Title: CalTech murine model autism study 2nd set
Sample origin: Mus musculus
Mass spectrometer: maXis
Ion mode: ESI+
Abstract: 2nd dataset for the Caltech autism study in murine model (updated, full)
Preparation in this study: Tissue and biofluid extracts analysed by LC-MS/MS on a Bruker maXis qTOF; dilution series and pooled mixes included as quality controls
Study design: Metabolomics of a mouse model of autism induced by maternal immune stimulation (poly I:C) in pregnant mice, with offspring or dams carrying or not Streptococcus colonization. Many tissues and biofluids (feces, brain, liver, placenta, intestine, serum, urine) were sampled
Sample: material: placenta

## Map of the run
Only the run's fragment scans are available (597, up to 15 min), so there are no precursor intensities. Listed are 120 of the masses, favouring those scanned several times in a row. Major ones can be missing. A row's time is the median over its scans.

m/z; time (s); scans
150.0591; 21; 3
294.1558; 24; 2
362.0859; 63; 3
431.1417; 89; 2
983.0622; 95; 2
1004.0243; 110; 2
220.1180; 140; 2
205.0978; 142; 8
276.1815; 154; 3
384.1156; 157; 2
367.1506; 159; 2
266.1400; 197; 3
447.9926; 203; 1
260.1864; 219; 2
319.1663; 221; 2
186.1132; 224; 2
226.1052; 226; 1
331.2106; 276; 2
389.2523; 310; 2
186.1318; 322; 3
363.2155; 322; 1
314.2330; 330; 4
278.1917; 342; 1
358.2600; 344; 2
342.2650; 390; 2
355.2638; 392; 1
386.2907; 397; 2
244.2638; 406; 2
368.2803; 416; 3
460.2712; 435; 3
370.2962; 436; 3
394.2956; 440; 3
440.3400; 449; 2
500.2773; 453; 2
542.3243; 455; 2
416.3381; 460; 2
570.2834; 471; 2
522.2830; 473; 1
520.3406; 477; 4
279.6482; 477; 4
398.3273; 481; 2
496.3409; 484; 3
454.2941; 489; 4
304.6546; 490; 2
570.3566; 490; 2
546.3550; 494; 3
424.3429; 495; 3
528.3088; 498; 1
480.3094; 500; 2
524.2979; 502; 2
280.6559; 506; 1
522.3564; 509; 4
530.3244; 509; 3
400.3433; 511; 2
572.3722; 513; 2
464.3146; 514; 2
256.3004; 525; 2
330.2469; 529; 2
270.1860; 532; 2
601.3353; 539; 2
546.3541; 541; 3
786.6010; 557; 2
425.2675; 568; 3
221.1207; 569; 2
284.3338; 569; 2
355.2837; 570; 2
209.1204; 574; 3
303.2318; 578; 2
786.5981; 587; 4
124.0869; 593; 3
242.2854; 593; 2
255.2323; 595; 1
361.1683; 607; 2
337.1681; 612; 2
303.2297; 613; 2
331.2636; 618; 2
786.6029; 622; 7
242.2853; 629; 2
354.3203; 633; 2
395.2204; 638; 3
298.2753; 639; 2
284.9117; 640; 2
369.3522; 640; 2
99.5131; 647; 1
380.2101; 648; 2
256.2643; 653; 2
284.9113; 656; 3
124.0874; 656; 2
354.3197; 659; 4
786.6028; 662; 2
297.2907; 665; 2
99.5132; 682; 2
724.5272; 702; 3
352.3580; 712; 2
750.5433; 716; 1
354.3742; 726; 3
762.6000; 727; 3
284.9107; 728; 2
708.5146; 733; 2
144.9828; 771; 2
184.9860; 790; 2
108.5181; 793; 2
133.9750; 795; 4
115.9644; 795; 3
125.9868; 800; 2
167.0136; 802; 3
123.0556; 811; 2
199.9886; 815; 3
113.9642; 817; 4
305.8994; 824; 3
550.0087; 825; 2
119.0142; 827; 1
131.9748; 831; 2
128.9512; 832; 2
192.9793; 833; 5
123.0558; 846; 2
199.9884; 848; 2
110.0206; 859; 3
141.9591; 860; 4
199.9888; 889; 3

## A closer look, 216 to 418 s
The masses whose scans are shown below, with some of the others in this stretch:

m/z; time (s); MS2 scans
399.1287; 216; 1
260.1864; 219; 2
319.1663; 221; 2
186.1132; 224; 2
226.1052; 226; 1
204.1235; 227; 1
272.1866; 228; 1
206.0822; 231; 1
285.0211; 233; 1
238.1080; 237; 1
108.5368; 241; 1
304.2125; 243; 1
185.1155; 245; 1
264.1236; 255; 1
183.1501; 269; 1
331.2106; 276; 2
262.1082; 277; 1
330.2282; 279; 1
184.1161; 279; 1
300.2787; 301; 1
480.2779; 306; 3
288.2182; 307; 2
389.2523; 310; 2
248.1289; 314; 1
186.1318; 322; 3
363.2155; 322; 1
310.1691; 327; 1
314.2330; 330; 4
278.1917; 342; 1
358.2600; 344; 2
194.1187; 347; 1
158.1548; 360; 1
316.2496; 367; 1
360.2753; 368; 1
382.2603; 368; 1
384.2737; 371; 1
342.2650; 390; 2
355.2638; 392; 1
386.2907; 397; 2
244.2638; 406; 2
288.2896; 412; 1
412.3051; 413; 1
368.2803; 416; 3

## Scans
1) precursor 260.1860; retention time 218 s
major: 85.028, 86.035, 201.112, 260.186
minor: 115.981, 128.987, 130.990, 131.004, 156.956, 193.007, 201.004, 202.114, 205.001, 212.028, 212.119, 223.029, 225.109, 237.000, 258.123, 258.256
Ion formula C13H26NO4+; adduct and structure open.

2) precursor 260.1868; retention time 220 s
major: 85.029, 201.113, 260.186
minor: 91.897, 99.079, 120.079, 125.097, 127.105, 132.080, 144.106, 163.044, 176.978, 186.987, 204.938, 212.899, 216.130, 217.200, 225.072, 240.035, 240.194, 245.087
Ion formula probably C13H26NO4+.

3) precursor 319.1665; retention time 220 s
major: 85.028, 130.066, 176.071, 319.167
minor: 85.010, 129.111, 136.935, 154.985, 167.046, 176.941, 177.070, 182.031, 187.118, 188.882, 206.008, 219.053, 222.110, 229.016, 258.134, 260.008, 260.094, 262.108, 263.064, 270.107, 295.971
Ion formula probably C17H23N2O4+.
Possible structures for C17H22N2O4 [M+H]+ (probability):
C[N+](C)(C)CC(CC(=O)[O-])OC(=O)Cc1c[nH]c2ccccc12 0.22
not listed 0.78
Assigned peaks:
319.167 C17H23N2O4+ (precursor)
262.108 C14H16NO4+ (loss of C3H7N)
177.070 C14H9+
176.071 C10H10NO2+ (loss of C7H13NO2)
167.046 C7H7N2O3+ (loss of C10H16O)
130.066 C9H8N+ (loss of C8H15NO4)
85.028 C4H5O2+

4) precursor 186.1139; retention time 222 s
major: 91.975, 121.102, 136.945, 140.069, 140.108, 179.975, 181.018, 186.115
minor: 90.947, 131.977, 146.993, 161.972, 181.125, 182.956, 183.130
Mass differences fit CH2O2 to 140.108. Small ions: 121.102 C9H13+. No confident formula. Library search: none.

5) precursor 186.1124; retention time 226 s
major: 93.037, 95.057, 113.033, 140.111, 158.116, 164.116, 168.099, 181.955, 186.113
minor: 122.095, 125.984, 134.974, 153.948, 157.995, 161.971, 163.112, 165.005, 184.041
Ion formula probably C9H16NO3+. A better scan would help confirm this.

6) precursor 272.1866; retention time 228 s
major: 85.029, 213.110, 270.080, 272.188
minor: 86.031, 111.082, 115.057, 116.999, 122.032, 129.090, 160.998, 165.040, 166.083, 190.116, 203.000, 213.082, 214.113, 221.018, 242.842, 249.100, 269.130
Ion formula probably C14H26NO4+.

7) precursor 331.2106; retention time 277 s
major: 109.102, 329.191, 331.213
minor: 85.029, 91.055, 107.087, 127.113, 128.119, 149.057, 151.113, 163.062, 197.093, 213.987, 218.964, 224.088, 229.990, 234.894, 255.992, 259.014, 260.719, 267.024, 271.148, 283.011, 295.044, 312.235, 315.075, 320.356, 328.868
Small ions: 151.113 C10H15O+, 128.119 C6H14N3+, 109.102 C8H13+, 91.055 C7H7+, 85.029 C4H5O2+. No confident formula. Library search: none.

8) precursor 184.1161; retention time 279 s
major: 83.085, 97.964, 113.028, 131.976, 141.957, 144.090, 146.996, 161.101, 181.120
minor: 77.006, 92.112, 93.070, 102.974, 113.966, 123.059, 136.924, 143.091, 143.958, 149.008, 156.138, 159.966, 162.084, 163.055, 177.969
Small ions: 93.070 C7H9+, 83.085 C6H11+. No confident formula. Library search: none.

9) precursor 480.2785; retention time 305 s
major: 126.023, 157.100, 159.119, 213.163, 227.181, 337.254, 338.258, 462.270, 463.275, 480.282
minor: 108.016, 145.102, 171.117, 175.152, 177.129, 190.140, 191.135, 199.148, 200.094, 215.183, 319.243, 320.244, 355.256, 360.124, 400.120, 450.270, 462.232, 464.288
Ion formula C26H42NO5S+; adduct and structure open.

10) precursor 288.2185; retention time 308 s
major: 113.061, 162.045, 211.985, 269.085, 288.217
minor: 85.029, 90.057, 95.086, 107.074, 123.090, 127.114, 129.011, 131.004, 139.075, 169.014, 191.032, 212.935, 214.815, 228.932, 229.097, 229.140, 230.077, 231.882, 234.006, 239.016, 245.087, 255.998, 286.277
Ion formula probably C15H30NO4+. A better scan would help confirm this.

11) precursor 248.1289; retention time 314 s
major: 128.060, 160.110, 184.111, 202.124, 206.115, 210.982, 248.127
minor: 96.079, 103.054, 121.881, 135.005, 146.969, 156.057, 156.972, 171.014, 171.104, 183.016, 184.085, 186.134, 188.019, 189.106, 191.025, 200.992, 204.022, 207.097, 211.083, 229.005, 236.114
Ion C14H18NO3+, likely [M+H]+ of C14H17NO3; structure open.

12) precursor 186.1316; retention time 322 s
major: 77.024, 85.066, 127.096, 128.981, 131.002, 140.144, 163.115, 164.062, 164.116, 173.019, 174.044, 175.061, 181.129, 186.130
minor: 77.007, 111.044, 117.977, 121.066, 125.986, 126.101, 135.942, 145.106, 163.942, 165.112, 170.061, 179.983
Small ions: 140.144 C9H18N+. No confident formula. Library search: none.

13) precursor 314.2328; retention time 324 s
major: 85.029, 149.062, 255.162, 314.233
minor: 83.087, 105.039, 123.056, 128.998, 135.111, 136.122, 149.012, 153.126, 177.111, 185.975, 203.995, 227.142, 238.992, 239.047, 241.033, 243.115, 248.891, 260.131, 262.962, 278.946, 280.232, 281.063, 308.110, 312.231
Ion formula probably C17H32NO4+.

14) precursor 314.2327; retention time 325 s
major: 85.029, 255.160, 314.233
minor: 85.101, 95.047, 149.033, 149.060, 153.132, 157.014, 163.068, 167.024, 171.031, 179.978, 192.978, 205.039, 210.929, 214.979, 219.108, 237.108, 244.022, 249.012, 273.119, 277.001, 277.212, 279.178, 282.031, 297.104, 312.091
Ion formula C17H32NO4+; adduct and structure open. A better scan would help confirm this.

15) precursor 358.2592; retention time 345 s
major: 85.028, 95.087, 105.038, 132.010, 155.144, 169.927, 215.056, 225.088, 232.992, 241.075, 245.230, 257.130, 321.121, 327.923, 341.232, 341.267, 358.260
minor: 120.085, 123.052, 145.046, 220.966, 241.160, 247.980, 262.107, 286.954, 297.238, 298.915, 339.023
Ion formula probably C19H36NO5+. A better scan would help confirm this.

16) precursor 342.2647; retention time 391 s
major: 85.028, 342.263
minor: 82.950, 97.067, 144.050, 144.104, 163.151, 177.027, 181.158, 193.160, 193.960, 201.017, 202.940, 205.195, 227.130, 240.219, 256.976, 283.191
Ion formula C19H36NO4+; adduct and structure open. Likely class: Fatty Acyls.
Assigned peaks:
342.263 C19H36NO4+ (precursor)
283.191 C16H27O4+ (loss of C3H9N)
205.195 C15H25+ (loss of C4H11NO4)
193.160 C13H21O+ (loss of C6H15NO3)
181.158 C12H21O+ (loss of C7H15NO3)
85.028 C4H5O2+

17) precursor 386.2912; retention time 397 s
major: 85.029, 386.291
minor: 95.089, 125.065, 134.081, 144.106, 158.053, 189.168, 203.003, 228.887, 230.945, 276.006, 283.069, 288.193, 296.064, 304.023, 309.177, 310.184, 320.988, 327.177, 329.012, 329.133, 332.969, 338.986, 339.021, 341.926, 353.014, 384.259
Ion formula probably C21H40NO5+.

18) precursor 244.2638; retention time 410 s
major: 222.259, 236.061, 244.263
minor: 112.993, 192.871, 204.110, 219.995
Ion formula probably C15H34NO+.

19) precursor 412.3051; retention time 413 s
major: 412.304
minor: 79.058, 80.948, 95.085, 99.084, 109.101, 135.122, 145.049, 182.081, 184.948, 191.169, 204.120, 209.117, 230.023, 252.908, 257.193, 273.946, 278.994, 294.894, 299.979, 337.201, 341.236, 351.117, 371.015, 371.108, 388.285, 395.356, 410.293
Ion formula probably C23H42NO5+. A better scan would help confirm this.

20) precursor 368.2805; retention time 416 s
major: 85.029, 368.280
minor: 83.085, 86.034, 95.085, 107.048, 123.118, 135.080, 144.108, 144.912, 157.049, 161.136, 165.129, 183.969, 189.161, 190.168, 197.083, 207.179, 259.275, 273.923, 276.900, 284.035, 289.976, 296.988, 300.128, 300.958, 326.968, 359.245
Ion formula C21H38NO4+; adduct and structure open. Likely class: Fatty Acyls.
Assigned peaks:
368.280 C21H38NO4+ (precursor)
157.049 C7H9O4+
135.080 C9H11O+
123.118 C9H15+
107.048 C7H7O+
85.029 C4H5O2+
83.085 C6H11+

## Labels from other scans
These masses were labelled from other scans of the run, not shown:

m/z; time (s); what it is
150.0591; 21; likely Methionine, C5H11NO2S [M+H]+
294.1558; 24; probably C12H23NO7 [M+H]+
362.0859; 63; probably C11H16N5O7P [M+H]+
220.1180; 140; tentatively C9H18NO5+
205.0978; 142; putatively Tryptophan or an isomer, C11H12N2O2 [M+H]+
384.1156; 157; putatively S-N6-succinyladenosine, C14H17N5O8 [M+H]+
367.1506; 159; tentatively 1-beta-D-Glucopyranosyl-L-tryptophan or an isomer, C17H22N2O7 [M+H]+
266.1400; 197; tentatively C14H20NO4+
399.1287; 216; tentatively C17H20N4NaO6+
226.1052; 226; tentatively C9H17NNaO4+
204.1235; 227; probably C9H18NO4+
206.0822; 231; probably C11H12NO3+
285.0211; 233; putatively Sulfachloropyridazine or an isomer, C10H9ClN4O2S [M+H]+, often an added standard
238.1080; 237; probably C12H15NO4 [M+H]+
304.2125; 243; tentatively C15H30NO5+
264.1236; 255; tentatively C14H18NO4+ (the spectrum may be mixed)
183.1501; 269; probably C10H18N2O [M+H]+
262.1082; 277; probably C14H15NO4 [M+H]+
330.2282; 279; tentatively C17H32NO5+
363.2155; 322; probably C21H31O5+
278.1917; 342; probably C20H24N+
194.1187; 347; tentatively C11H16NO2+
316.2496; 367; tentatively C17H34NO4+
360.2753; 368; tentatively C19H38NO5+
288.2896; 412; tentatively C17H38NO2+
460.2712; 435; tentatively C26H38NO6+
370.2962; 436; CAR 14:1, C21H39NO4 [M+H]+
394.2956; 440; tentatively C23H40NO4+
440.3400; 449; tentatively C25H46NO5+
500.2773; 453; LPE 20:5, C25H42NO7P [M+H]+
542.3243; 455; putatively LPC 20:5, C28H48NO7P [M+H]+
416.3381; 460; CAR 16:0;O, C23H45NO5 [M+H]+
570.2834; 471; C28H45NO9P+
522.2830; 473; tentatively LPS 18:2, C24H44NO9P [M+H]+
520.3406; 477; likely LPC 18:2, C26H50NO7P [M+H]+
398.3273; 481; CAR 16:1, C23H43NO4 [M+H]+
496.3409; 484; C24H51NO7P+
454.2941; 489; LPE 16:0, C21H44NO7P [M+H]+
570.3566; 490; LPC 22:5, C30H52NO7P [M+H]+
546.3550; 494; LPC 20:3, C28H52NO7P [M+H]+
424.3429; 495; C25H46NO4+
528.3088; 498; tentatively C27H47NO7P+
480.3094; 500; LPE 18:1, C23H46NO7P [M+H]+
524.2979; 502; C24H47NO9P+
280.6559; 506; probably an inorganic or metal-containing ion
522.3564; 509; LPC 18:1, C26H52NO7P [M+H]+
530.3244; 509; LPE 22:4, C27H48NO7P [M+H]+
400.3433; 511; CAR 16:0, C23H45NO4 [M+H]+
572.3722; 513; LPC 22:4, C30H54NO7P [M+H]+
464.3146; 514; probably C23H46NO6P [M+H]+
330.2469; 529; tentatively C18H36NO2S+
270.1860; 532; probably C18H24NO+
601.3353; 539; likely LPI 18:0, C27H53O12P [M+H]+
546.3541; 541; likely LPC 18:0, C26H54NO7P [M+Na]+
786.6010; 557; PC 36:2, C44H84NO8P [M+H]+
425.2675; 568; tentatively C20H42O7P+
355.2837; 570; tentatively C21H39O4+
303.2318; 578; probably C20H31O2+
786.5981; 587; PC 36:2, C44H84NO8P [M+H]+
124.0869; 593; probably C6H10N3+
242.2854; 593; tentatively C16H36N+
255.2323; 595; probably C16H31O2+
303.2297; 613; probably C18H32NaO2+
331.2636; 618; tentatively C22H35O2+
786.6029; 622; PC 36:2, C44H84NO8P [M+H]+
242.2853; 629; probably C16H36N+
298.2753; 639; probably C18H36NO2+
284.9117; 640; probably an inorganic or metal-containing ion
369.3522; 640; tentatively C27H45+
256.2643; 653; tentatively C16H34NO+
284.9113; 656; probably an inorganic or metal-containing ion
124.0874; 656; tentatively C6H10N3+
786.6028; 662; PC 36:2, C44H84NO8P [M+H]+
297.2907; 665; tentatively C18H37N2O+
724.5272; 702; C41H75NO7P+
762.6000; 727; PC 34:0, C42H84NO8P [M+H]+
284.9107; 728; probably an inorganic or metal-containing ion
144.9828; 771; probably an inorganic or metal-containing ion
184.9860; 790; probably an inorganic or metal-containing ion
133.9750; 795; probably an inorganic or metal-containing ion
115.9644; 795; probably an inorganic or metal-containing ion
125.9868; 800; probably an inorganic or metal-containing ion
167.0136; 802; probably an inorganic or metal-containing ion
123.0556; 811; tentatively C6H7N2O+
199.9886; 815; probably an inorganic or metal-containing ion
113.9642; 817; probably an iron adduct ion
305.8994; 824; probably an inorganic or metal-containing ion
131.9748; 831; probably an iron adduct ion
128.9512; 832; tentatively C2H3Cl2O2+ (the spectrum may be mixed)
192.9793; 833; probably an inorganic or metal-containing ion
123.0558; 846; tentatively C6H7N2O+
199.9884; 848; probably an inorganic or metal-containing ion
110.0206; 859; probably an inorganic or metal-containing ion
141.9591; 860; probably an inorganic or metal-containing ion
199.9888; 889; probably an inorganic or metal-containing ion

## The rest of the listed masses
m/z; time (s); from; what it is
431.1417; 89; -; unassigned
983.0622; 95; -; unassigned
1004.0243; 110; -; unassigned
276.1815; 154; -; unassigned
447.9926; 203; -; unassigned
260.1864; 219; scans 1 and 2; probably C13H26NO4+
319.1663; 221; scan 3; tentatively C17H23N2O4+
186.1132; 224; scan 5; tentatively C9H16NO3+
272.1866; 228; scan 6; tentatively C14H26NO4+
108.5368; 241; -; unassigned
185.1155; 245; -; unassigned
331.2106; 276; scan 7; unassigned
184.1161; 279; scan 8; unassigned
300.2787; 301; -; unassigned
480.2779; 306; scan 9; probably C26H42NO5S+
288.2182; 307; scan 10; tentatively C15H30NO4+
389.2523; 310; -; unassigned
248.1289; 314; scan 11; probably C14H17NO3 [M+H]+
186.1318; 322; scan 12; unassigned
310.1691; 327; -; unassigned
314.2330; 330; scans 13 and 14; tentatively C17H32NO4+
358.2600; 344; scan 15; tentatively C19H36NO5+
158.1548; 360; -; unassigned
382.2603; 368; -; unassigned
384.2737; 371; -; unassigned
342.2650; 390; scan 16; C19H36NO4+
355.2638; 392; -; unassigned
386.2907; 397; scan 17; tentatively C21H40NO5+
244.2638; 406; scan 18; tentatively C15H34NO+
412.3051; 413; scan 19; tentatively C23H42NO5+
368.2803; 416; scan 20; C21H38NO4+
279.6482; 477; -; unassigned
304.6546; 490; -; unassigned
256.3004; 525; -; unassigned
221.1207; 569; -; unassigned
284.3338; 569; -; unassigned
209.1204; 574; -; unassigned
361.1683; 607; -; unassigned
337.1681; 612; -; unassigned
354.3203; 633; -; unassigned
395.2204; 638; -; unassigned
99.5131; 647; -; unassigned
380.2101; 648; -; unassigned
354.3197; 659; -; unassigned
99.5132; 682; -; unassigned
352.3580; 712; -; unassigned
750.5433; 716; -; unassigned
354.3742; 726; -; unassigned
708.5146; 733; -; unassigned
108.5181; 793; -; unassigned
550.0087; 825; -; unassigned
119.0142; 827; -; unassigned